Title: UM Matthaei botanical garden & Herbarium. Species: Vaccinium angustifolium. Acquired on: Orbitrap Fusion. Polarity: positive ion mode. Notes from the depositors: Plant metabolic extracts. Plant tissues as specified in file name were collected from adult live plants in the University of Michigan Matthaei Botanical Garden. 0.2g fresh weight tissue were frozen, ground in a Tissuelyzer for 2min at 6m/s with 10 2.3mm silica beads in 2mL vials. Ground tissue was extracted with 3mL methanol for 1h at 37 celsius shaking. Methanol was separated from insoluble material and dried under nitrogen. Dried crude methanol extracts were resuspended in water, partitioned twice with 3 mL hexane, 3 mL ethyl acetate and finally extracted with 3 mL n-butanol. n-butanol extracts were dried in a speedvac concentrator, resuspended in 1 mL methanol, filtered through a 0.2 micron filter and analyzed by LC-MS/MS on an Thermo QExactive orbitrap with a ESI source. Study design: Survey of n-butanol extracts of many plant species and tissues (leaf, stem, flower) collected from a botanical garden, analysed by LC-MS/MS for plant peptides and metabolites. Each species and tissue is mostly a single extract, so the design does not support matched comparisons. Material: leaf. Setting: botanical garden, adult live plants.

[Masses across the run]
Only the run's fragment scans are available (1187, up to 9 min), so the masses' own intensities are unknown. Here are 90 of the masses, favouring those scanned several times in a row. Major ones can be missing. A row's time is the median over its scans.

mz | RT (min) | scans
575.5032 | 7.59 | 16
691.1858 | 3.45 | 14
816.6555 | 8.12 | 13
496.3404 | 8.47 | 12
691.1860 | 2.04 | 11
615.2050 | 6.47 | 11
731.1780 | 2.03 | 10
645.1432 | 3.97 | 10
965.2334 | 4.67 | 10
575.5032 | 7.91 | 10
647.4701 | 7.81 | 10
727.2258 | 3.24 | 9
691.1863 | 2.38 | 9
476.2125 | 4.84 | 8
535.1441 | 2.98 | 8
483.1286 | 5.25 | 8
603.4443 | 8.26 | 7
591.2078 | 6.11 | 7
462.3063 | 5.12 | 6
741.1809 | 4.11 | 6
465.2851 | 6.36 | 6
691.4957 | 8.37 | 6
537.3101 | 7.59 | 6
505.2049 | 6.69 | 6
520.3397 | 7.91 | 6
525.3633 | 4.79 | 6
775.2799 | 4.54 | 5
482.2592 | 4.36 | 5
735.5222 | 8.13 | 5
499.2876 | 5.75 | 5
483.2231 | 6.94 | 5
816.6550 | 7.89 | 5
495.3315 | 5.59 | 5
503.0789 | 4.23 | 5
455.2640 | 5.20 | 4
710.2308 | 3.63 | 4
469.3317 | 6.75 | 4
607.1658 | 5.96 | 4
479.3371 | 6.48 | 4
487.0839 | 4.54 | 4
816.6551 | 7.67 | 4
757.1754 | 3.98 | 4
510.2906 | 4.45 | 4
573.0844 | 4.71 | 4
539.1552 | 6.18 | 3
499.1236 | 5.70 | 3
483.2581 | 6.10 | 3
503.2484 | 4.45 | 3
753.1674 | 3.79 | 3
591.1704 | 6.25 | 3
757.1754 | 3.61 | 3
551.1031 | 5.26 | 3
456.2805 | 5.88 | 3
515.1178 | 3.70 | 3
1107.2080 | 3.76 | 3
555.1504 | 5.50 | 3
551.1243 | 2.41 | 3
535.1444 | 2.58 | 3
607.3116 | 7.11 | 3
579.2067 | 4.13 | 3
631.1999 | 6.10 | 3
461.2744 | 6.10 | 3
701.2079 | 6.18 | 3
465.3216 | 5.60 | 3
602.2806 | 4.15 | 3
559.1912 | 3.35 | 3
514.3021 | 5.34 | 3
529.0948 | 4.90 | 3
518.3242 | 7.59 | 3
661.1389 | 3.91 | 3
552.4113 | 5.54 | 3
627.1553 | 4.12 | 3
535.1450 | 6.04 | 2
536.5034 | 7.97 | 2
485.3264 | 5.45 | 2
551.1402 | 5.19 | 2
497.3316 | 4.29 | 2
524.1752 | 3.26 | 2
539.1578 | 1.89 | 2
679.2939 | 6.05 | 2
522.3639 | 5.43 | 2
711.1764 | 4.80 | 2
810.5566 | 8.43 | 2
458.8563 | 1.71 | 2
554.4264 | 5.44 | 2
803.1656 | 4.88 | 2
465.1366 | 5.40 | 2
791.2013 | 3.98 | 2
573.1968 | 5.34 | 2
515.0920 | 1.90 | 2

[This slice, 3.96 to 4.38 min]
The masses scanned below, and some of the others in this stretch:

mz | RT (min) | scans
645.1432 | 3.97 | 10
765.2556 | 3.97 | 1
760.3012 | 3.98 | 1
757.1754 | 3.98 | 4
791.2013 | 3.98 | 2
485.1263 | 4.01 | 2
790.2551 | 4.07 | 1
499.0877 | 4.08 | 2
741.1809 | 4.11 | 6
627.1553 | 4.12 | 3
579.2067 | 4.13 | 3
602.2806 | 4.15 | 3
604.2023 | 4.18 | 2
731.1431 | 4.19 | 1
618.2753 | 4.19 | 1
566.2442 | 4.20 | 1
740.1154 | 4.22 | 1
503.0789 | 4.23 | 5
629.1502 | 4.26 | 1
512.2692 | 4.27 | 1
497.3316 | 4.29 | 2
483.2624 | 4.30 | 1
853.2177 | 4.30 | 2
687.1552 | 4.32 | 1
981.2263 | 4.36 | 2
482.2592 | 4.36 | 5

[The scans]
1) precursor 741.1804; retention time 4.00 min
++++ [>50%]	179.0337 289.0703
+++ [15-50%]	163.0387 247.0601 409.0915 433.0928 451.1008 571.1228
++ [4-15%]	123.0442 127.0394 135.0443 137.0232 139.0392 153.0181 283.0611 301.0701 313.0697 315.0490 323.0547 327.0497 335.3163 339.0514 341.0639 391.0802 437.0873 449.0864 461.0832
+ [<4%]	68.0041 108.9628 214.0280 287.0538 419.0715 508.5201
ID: Likely cinchonain IIa, O=C1CC(c2ccc(O)c(O)c2)c2c(cc(O)c3c2OC(c2ccc(O)c(O)c2)C(O)C3c2c(O)cc(O)c3c2OC(c2ccc(O)c(O)c2)C(O)C3)O1 (C39H32O15, [M+H]+). Likely class: Flavonoids.
Annotated peaks:
  m/z 123.0442 C7H7O2+
  m/z 127.0394 C6H7O3+
  m/z 135.0443 C8H7O2+
  m/z 137.0232 C7H5O3+
  m/z 139.0392 C7H7O3+
  m/z 153.0181 C7H5O4+
  m/z 163.0387 C9H7O3+
  m/z 179.0337 C9H7O4+
  m/z 247.0601 C13H11O5+
  m/z 283.0611 C16H11O5+
  m/z 289.0703 C15H13O6+ from *c1c(O)cc(O)c2c1OC(c1ccc(O)c(O)c1)C(O)C2
  m/z 301.0701 C16H13O6+
  m/z 313.0697 C17H13O6+
  m/z 315.0490 C16H11O7+
  m/z 323.0547 C18H11O6+
  m/z 327.0497 C17H11O7+
  m/z 339.0514 C18H11O7+
  m/z 391.0802 C22H15O7+
  m/z 409.0915 C22H17O8+
  m/z 433.0928 C24H17O8+
  m/z 437.0873 C23H17O9+
  m/z 449.0864 C24H17O9+
  m/z 451.1008 C24H19O9+
  m/z 571.1228 C31H23O11+
Chance of each structure for C39H32O15 [M+H]+:
  0.75 cinchonain IIa, O=C1CC(c2ccc(O)c(O)c2)c2c(cc(O)c3c2OC(c2ccc(O)c(O)c2)C(O)C3c2c(O)cc(O)c3c2OC(c2ccc(O)c(O)c2)C(O)C3)O1
  0.25 something else

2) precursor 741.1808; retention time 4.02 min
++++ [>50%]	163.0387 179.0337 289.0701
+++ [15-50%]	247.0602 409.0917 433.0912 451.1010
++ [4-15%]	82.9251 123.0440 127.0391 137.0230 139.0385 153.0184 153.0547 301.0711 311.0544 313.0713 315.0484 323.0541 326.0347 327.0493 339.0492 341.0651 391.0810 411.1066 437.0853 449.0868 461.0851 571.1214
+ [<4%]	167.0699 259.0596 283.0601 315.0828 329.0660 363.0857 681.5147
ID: Likely cinchonain IIa, O=C1CC(c2ccc(O)c(O)c2)c2c(cc(O)c3c2OC(c2ccc(O)c(O)c2)C(O)C3c2c(O)cc(O)c3c2OC(c2ccc(O)c(O)c2)C(O)C3)O1 (C39H32O15, [M+H]+). Likely class: Flavonoids.
Annotated peaks:
  m/z 123.0440 C7H7O2+
  m/z 127.0391 C6H7O3+
  m/z 137.0230 C7H5O3+
  m/z 139.0385 C7H7O3+
  m/z 153.0184 C7H5O4+
  m/z 153.0547 C8H9O3+
  m/z 163.0387 C9H7O3+
  m/z 179.0337 C9H7O4+
  m/z 247.0602 C13H11O5+
  m/z 289.0701 C15H13O6+ from *c1c(O)cc(O)c2c1OC(c1ccc(O)c(O)c1)C(O)C2
  m/z 301.0711 C16H13O6+
  m/z 311.0544 C17H11O6+
  m/z 313.0713 C17H13O6+
  m/z 323.0541 C18H11O6+
  m/z 327.0493 C17H11O7+
  m/z 339.0492 C18H11O7+
  m/z 341.0651 C18H13O7+
  m/z 391.0810 C22H15O7+
  m/z 409.0917 C22H17O8+
  m/z 411.1066 C22H19O8+
  m/z 433.0912 C24H17O8+
  m/z 437.0853 C23H17O9+
  m/z 449.0868 C24H17O9+
  m/z 451.1010 C24H19O9+
  m/z 461.0851 C25H17O9+
Chance of each structure for C39H32O15 [M+H]+:
  0.75 cinchonain IIa, O=C1CC(c2ccc(O)c(O)c2)c2c(cc(O)c3c2OC(c2ccc(O)c(O)c2)C(O)C3c2c(O)cc(O)c3c2OC(c2ccc(O)c(O)c2)C(O)C3)O1
  0.25 something else

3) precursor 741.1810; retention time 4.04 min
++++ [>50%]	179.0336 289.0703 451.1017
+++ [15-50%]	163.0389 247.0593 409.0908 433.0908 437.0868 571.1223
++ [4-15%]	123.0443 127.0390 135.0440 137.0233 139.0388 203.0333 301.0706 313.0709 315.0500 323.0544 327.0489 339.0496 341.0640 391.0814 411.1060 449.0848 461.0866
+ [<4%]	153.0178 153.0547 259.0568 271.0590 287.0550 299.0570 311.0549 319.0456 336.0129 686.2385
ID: Likely cinchonain IIa, O=C1CC(c2ccc(O)c(O)c2)c2c(cc(O)c3c2OC(c2ccc(O)c(O)c2)C(O)C3c2c(O)cc(O)c3c2OC(c2ccc(O)c(O)c2)C(O)C3)O1 (C39H32O15, [M+H]+). Likely class: Flavonoids.
Annotated peaks:
  m/z 123.0443 C7H7O2+
  m/z 127.0390 C6H7O3+
  m/z 135.0440 C8H7O2+
  m/z 137.0233 C7H5O3+
  m/z 139.0388 C7H7O3+
  m/z 163.0389 C9H7O3+
  m/z 179.0336 C9H7O4+
  m/z 203.0333 C11H7O4+
  m/z 247.0593 C13H11O5+
  m/z 289.0703 C15H13O6+ from *c1c(O)cc(O)c2c1OC(c1ccc(O)c(O)c1)C(O)C2
  m/z 301.0706 C16H13O6+
  m/z 313.0709 C17H13O6+
  m/z 315.0500 C16H11O7+
  m/z 323.0544 C18H11O6+
  m/z 327.0489 C17H11O7+
  m/z 339.0496 C18H11O7+
  m/z 391.0814 C22H15O7+
  m/z 409.0908 C22H17O8+
  m/z 411.1060 C22H19O8+
  m/z 433.0908 C24H17O8+
  m/z 437.0868 C23H17O9+
  m/z 451.1017 C24H19O9+
  m/z 461.0866 C25H17O9+
  m/z 571.1223 C31H23O11+
Chance of each structure for C39H32O15 [M+H]+:
  0.75 cinchonain IIa, O=C1CC(c2ccc(O)c(O)c2)c2c(cc(O)c3c2OC(c2ccc(O)c(O)c2)C(O)C3c2c(O)cc(O)c3c2OC(c2ccc(O)c(O)c2)C(O)C3)O1
  0.25 something else

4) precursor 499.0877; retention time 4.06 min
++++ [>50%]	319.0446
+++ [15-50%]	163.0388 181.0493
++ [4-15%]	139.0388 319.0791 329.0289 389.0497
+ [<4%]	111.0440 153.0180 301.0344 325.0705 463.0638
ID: C24H19O12+; most likely C24H18O12 as [M+H]+. No structure assigned.
Annotated peaks:
  m/z 139.0388 C7H7O3+
  m/z 163.0388 C9H7O3+
  m/z 181.0493 C9H9O4+
  m/z 319.0446 C15H11O8+
  m/z 329.0289 C16H9O8+
  m/z 389.0497 C18H13O10+

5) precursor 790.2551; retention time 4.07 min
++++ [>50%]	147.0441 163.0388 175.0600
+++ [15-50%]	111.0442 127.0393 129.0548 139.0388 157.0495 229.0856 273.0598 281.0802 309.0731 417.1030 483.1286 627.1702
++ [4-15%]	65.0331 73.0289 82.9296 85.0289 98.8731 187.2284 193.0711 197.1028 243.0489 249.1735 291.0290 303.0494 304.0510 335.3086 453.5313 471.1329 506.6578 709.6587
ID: Ion formula probably C37H44NO18+.
Annotated peaks:
  m/z 73.0289 C3H5O2+
  m/z 85.0289 C4H5O2+
  m/z 111.0442 C6H7O2+
  m/z 127.0393 C6H7O3+
  m/z 129.0548 C6H9O3+
  m/z 139.0388 C7H7O3+
  m/z 147.0441 C9H7O2+
  m/z 157.0495 C7H9O4+
  m/z 163.0388 C9H7O3+
  m/z 175.0600 C7H11O5+
  m/z 193.0711 C7H13O6+
  m/z 197.1028 C7H17O6+
  m/z 229.0856 C14H13O3+
  m/z 273.0598 C11H13O8+
  m/z 281.0802 C17H13O4+
  m/z 303.0494 C15H11O7+
  m/z 304.0510 C7H14NO12+
  m/z 417.1030 C17H21O12+
  m/z 483.1286 C25H23O10+
  m/z 627.1702 C31H31O14+

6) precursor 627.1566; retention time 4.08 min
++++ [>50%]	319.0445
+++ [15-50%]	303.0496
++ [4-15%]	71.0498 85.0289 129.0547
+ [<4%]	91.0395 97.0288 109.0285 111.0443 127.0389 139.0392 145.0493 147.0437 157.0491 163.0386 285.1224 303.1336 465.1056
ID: Composition C27H31O17+; not identified further. Likely class: Flavonoids.
Annotated peaks:
  m/z 71.0498 C4H7O+
  m/z 85.0289 C4H5O2+
  m/z 129.0547 C6H9O3+
  m/z 303.0496 C15H11O7+
  m/z 319.0445 C15H11O8+

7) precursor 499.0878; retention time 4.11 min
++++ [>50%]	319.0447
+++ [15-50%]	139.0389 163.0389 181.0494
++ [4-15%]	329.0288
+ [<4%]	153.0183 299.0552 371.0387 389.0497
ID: C24H19O12+; most likely C24H18O12 as [M+H]+. No structure assigned.
Annotated peaks:
  m/z 139.0389 C7H7O3+
  m/z 163.0389 C9H7O3+
  m/z 181.0494 C9H9O4+
  m/z 319.0447 C15H11O8+
  m/z 329.0288 C16H9O8+

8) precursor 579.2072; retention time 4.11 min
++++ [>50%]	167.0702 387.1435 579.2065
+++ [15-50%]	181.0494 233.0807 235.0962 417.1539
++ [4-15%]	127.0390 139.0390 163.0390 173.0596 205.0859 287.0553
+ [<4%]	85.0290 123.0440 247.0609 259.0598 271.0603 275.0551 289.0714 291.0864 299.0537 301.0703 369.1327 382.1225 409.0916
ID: Composition C28H35O13+; not identified further. Likely class: Lignan glycosides.
Annotated peaks:
  m/z 127.0390 C6H7O3+
  m/z 139.0390 C7H7O3+
  m/z 163.0390 C9H7O3+
  m/z 167.0702 C9H11O3+
  m/z 173.0596 C11H9O2+
  m/z 181.0494 C9H9O4+
  m/z 205.0859 C12H13O3+
  m/z 233.0807 C13H13O4+
  m/z 235.0962 C13H15O4+
  m/z 287.0553 C15H11O6+
  m/z 387.1435 C21H23O7+
  m/z 417.1539 C22H25O8+
  m/z 579.2065 C28H35O13+ (precursor)
Chance of each structure for C28H36O14 [M+H-H2O]+:
  0.15 COc1cc(C2OCC3(OC4OC(CO)C(O)C(O)C4O)C(c4cc(OC)c(O)c(OC)c4)OCC23)cc(OC)c1O
  0.85 something else

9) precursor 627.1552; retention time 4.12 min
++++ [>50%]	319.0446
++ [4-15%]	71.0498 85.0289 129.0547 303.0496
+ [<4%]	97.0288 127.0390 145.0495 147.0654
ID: Composition C27H31O17+; not identified further. Likely class: Flavonoids.
Annotated peaks:
  m/z 71.0498 C4H7O+
  m/z 85.0289 C4H5O2+
  m/z 129.0547 C6H9O3+
  m/z 303.0496 C15H11O7+
  m/z 319.0446 C15H11O8+

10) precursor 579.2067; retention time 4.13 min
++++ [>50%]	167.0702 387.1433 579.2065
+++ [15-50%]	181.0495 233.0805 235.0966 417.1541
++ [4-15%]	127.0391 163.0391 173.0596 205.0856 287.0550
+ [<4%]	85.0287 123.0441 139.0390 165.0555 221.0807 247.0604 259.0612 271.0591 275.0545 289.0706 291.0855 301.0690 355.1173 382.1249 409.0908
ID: Composition C28H35O13+; not identified further.
Annotated peaks:
  m/z 127.0391 C6H7O3+
  m/z 139.0390 C7H7O3+
  m/z 163.0391 C9H7O3+
  m/z 167.0702 C9H11O3+
  m/z 173.0596 C11H9O2+
  m/z 181.0495 C9H9O4+
  m/z 205.0856 C12H13O3+
  m/z 233.0805 C13H13O4+
  m/z 235.0966 C13H15O4+
  m/z 287.0550 C15H11O6+
  m/z 387.1433 C21H23O7+
  m/z 417.1541 C22H25O8+
  m/z 579.2065 C28H35O13+ (precursor)

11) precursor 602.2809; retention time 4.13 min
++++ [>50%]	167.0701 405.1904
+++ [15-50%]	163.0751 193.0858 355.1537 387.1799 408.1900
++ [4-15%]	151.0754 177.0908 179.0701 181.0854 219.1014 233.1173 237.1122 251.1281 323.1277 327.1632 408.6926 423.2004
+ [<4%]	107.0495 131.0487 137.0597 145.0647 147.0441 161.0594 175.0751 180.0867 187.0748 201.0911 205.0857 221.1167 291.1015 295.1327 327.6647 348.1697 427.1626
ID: [M+NH4]+ of C28H40O13; a weak lead is COc1cc(CC(CO)C(COC2OC(CO)C(O)C(O)C2O)Cc2cc(OC)c(O)c(OC)c2)cc(OC)c1O or something close to it. Likely class: Lignan glycosides.
Annotated peaks:
  m/z 151.0754 C9H11O2+
  m/z 163.0751 C10H11O2+
  m/z 167.0701 C9H11O3+
  m/z 177.0908 C11H13O2+
  m/z 179.0701 C10H11O3+
  m/z 181.0854 C10H13O3+
  m/z 193.0858 C11H13O3+
  m/z 219.1014 C13H15O3+
  m/z 233.1173 C14H17O3+
  m/z 237.1122 C13H17O4+
  m/z 251.1281 C14H19O4+
  m/z 323.1277 C20H19O4+
  m/z 405.1904 C22H29O7+
  m/z 423.2004 C22H31O8+
Chance of each structure for C28H40O13 [M+NH4]+:
  0.23 COc1cc(CC(CO)C(COC2OC(CO)C(O)C(O)C2O)Cc2cc(OC)c(O)c(OC)c2)cc(OC)c1O
  0.04 COCC(Cc1cc(OC)c(O)c(OC)c1)C(COC1OC(CO)C(O)C(O)C1O)Cc1cc(O)c(O)c(OC)c1
  0.03 COc1cc(CC(CO)C(CO)Cc2cc(OC)c(OC3OC(CO)C(O)C(O)C3O)c(OC)c2)cc(OC)c1O
  0.70 something else

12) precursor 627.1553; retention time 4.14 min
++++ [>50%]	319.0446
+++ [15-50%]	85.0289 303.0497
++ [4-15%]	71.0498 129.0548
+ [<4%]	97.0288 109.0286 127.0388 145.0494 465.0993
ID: Composition C27H31O17+; not identified further. Likely class: Flavonoids.
Annotated peaks:
  m/z 71.0498 C4H7O+
  m/z 85.0289 C4H5O2+
  m/z 129.0548 C6H9O3+
  m/z 303.0497 C15H11O7+
  m/z 319.0446 C15H11O8+

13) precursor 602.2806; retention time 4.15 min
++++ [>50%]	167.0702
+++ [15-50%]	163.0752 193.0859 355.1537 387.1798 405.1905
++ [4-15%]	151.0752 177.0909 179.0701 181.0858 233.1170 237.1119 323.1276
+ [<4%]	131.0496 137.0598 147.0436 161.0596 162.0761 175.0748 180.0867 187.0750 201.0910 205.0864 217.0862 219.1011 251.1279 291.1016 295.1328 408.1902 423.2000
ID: [M+NH4]+ of C28H40O13; a weak lead is COc1cc(CC(CO)C(COC2OC(CO)C(O)C(O)C2O)Cc2cc(OC)c(O)c(OC)c2)cc(OC)c1O or something close to it. Likely class: Lignan glycosides.
Annotated peaks:
  m/z 151.0752 C9H11O2+
  m/z 163.0752 C10H11O2+
  m/z 167.0702 C9H11O3+
  m/z 177.0909 C11H13O2+
  m/z 179.0701 C10H11O3+
  m/z 181.0858 C10H13O3+
  m/z 193.0859 C11H13O3+
  m/z 233.1170 C14H17O3+
  m/z 237.1119 C13H17O4+
  m/z 323.1276 C20H19O4+
  m/z 405.1905 C22H29O7+
Chance of each structure for C28H40O13 [M+NH4]+:
  0.23 COc1cc(CC(CO)C(COC2OC(CO)C(O)C(O)C2O)Cc2cc(OC)c(O)c(OC)c2)cc(OC)c1O
  0.04 COCC(Cc1cc(OC)c(O)c(OC)c1)C(COC1OC(CO)C(O)C(O)C1O)Cc1cc(O)c(O)c(OC)c1
  0.03 COc1cc(CC(CO)C(CO)Cc2cc(OC)c(OC3OC(CO)C(O)C(O)C3O)c(OC)c2)cc(OC)c1O
  0.70 something else

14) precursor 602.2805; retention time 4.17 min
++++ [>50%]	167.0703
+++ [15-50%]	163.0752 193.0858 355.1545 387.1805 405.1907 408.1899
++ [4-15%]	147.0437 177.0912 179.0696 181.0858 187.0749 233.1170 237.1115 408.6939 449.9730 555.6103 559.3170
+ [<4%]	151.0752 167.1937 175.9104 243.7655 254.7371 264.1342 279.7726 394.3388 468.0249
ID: [M+NH4]+ of C28H40O13; a weak lead is COc1cc(CC(CO)C(COC2OC(CO)C(O)C(O)C2O)Cc2cc(OC)c(O)c(OC)c2)cc(OC)c1O or something close to it. Likely class: Lignan glycosides.
Annotated peaks:
  m/z 147.0437 C9H7O2+
  m/z 163.0752 C10H11O2+
  m/z 167.0703 C9H11O3+
  m/z 177.0912 C11H13O2+
  m/z 179.0696 C10H11O3+
  m/z 181.0858 C10H13O3+
  m/z 187.0749 C12H11O2+
  m/z 193.0858 C11H13O3+
  m/z 233.1170 C14H17O3+
  m/z 237.1115 C13H17O4+
  m/z 405.1907 C22H29O7+
Chance of each structure for C28H40O13 [M+NH4]+:
  0.23 COc1cc(CC(CO)C(COC2OC(CO)C(O)C(O)C2O)Cc2cc(OC)c(O)c(OC)c2)cc(OC)c1O
  0.04 COCC(Cc1cc(OC)c(O)c(OC)c1)C(COC1OC(CO)C(O)C(O)C1O)Cc1cc(O)c(O)c(OC)c1
  0.03 COc1cc(CC(CO)C(CO)Cc2cc(OC)c(OC3OC(CO)C(O)C(O)C3O)c(OC)c2)cc(OC)c1O
  0.70 something else

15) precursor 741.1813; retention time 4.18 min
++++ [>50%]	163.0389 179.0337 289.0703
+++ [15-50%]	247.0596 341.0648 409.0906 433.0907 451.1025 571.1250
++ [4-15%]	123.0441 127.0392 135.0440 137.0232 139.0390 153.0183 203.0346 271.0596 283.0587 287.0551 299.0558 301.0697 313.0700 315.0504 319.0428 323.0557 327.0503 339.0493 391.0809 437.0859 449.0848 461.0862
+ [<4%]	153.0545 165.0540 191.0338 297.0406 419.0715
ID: Likely cinchonain IIa, O=C1CC(c2ccc(O)c(O)c2)c2c(cc(O)c3c2OC(c2ccc(O)c(O)c2)C(O)C3c2c(O)cc(O)c3c2OC(c2ccc(O)c(O)c2)C(O)C3)O1 (C39H32O15, [M+H]+). Likely class: Flavonoids.
Annotated peaks:
  m/z 123.0441 C7H7O2+
  m/z 127.0392 C6H7O3+
  m/z 135.0440 C8H7O2+
  m/z 137.0232 C7H5O3+
  m/z 139.0390 C7H7O3+
  m/z 153.0183 C7H5O4+
  m/z 163.0389 C9H7O3+
  m/z 179.0337 C9H7O4+
  m/z 203.0346 C11H7O4+
  m/z 247.0596 C13H11O5+
  m/z 271.0596 C15H11O5+
  m/z 287.0551 C15H11O6+
  m/z 289.0703 C15H13O6+ from *c1c(O)cc(O)c2c1OC(c1ccc(O)c(O)c1)C(O)C2
  m/z 299.0558 C16H11O6+
  m/z 301.0697 C16H13O6+
  m/z 313.0700 C17H13O6+
  m/z 315.0504 C16H11O7+
  m/z 323.0557 C18H11O6+
  m/z 327.0503 C17H11O7+
  m/z 339.0493 C18H11O7+
  m/z 341.0648 C18H13O7+
  m/z 391.0809 C22H15O7+
  m/z 409.0906 C22H17O8+
  m/z 433.0907 C24H17O8+
  m/z 437.0859 C23H17O9+
  m/z 451.1025 C24H19O9+
  m/z 461.0862 C25H17O9+
  m/z 571.1250 C31H23O11+
Chance of each structure for C39H32O15 [M+H]+:
  0.75 cinchonain IIa, O=C1CC(c2ccc(O)c(O)c2)c2c(cc(O)c3c2OC(c2ccc(O)c(O)c2)C(O)C3c2c(O)cc(O)c3c2OC(c2ccc(O)c(O)c2)C(O)C3)O1
  0.25 something else

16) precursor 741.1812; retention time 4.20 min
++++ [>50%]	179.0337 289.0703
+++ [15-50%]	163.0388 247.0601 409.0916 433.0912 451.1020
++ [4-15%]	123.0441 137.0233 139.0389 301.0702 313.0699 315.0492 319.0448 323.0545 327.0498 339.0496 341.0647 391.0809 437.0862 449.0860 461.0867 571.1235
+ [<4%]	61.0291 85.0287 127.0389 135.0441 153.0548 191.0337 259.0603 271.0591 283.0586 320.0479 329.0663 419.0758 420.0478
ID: Likely cinchonain IIa, O=C1CC(c2ccc(O)c(O)c2)c2c(cc(O)c3c2OC(c2ccc(O)c(O)c2)C(O)C3c2c(O)cc(O)c3c2OC(c2ccc(O)c(O)c2)C(O)C3)O1 (C39H32O15, [M+H]+). Likely class: Flavonoids.
Annotated peaks:
  m/z 123.0441 C7H7O2+
  m/z 137.0233 C7H5O3+
  m/z 139.0389 C7H7O3+
  m/z 163.0388 C9H7O3+
  m/z 179.0337 C9H7O4+
  m/z 247.0601 C13H11O5+
  m/z 289.0703 C15H13O6+ from *c1c(O)cc(O)c2c1OC(c1ccc(O)c(O)c1)C(O)C2
  m/z 301.0702 C16H13O6+
  m/z 313.0699 C17H13O6+
  m/z 315.0492 C16H11O7+
  m/z 319.0448 C15H11O8+
  m/z 323.0545 C18H11O6+
  m/z 327.0498 C17H11O7+
  m/z 339.0496 C18H11O7+
  m/z 341.0647 C18H13O7+
  m/z 391.0809 C22H15O7+
  m/z 409.0916 C22H17O8+
  m/z 433.0912 C24H17O8+
  m/z 437.0862 C23H17O9+
  m/z 449.0860 C24H17O9+
  m/z 451.1020 C24H19O9+
  m/z 461.0867 C25H17O9+
  m/z 571.1235 C31H23O11+
Chance of each structure for C39H32O15 [M+H]+:
  0.75 cinchonain IIa, O=C1CC(c2ccc(O)c(O)c2)c2c(cc(O)c3c2OC(c2ccc(O)c(O)c2)C(O)C3c2c(O)cc(O)c3c2OC(c2ccc(O)c(O)c2)C(O)C3)O1
  0.25 something else

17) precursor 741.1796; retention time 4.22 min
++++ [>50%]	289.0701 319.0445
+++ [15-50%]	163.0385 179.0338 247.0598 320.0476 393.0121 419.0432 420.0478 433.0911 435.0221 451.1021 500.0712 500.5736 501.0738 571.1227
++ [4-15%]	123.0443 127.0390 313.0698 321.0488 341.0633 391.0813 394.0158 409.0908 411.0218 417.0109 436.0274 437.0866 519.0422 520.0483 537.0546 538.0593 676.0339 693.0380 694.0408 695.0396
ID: [M+H]+ of C39H32O15; best candidate, uncertain: cinchonain IIa, O=C1CC(c2ccc(O)c(O)c2)c2c(cc(O)c3c2OC(c2ccc(O)c(O)c2)C(O)C3c2c(O)cc(O)c3c2OC(c2ccc(O)c(O)c2)C(O)C3)O1.
Annotated peaks:
  m/z 123.0443 C7H7O2+
  m/z 127.0390 C6H7O3+
  m/z 163.0385 C9H7O3+
  m/z 179.0338 C9H7O4+
  m/z 247.0598 C13H11O5+
  m/z 289.0701 C15H13O6+
  m/z 313.0698 C17H13O6+
  m/z 319.0445 C15H11O8+
  m/z 391.0813 C22H15O7+
  m/z 409.0908 C22H17O8+
  m/z 411.0218 C16H11O13+
  m/z 420.0478 C22H12O9+•
  m/z 433.0911 C24H17O8+
  m/z 435.0221 C18H11O13+
  m/z 437.0866 C23H17O9+
  m/z 451.1021 C24H19O9+
  m/z 519.0422 C22H15O15+
  m/z 520.0483 C22H16O15+•
  m/z 571.1227 C31H23O11+
Chance of each structure for C39H32O15 [M+H]+:
  0.68 cinchonain IIa, O=C1CC(c2ccc(O)c(O)c2)c2c(cc(O)c3c2OC(c2ccc(O)c(O)c2)C(O)C3c2c(O)cc(O)c3c2OC(c2ccc(O)c(O)c2)C(O)C3)O1
  0.32 something else

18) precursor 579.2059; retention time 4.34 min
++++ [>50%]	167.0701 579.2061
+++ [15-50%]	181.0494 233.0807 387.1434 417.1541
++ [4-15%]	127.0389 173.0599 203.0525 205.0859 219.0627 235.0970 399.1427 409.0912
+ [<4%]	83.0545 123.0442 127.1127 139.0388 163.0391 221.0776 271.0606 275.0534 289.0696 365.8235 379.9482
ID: Composition C28H35O13+; not identified further. Likely class: Lignan glycosides.
Annotated peaks:
  m/z 123.0442 C7H7O2+
  m/z 127.0389 C6H7O3+
  m/z 163.0391 C9H7O3+
  m/z 167.0701 C9H11O3+
  m/z 173.0599 C11H9O2+
  m/z 181.0494 C9H9O4+
  m/z 205.0859 C12H13O3+
  m/z 233.0807 C13H13O4+
  m/z 235.0970 C13H15O4+
  m/z 387.1434 C21H23O7+
  m/z 399.1427 C22H23O7+
  m/z 417.1541 C22H25O8+
  m/z 579.2061 C28H35O13+ (precursor)
Chance of each structure for C28H36O14 [M+H-H2O]+:
  0.15 COc1cc(C2OCC3(OC4OC(CO)C(O)C(O)C4O)C(c4cc(OC)c(O)c(OC)c4)OCC23)cc(OC)c1O
  0.85 something else

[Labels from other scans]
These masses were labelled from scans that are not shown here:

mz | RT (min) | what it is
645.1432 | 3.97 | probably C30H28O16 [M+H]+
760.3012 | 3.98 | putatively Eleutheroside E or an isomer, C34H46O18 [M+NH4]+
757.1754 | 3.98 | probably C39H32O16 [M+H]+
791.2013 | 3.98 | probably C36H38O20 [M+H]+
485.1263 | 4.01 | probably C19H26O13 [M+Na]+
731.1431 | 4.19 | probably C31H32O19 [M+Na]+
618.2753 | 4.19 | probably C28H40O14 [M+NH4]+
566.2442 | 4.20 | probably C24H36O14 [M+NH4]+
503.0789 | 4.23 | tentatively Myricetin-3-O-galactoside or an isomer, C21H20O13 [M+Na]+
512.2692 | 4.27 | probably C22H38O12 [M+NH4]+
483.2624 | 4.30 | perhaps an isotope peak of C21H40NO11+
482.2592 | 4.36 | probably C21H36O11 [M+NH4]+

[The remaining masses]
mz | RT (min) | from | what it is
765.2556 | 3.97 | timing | probably [M+Na]+ of the molecule that gives 760.3012 (putatively Eleutheroside E or an isomer)
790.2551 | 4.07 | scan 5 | tentatively C37H44NO18+
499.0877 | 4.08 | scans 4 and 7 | probably C24H18O12 [M+H]+
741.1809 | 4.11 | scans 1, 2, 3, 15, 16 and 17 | likely cinchonain IIa, C39H32O15 [M+H]+
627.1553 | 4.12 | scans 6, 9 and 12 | C27H31O17+
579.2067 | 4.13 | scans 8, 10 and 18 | C28H35O13+
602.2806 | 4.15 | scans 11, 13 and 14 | tentatively COc1cc(CC(CO)C(COC2OC(CO)C(O)C(O)C2O)Cc2cc(OC)c(O)c(OC)c2)cc(OC)c1O or an isomer, C28H40O13 [M+NH4]+
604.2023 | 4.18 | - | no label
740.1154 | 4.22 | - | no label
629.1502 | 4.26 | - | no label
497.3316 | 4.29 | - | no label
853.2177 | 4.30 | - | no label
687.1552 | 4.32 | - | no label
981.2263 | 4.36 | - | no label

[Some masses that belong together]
- At 3.98 min, 2 masses probably come from one molecule, putatively Eleutheroside E or an isomer (C34H46O18): 760.3012 [M+NH4]+ and 765.2556 [M+Na]+.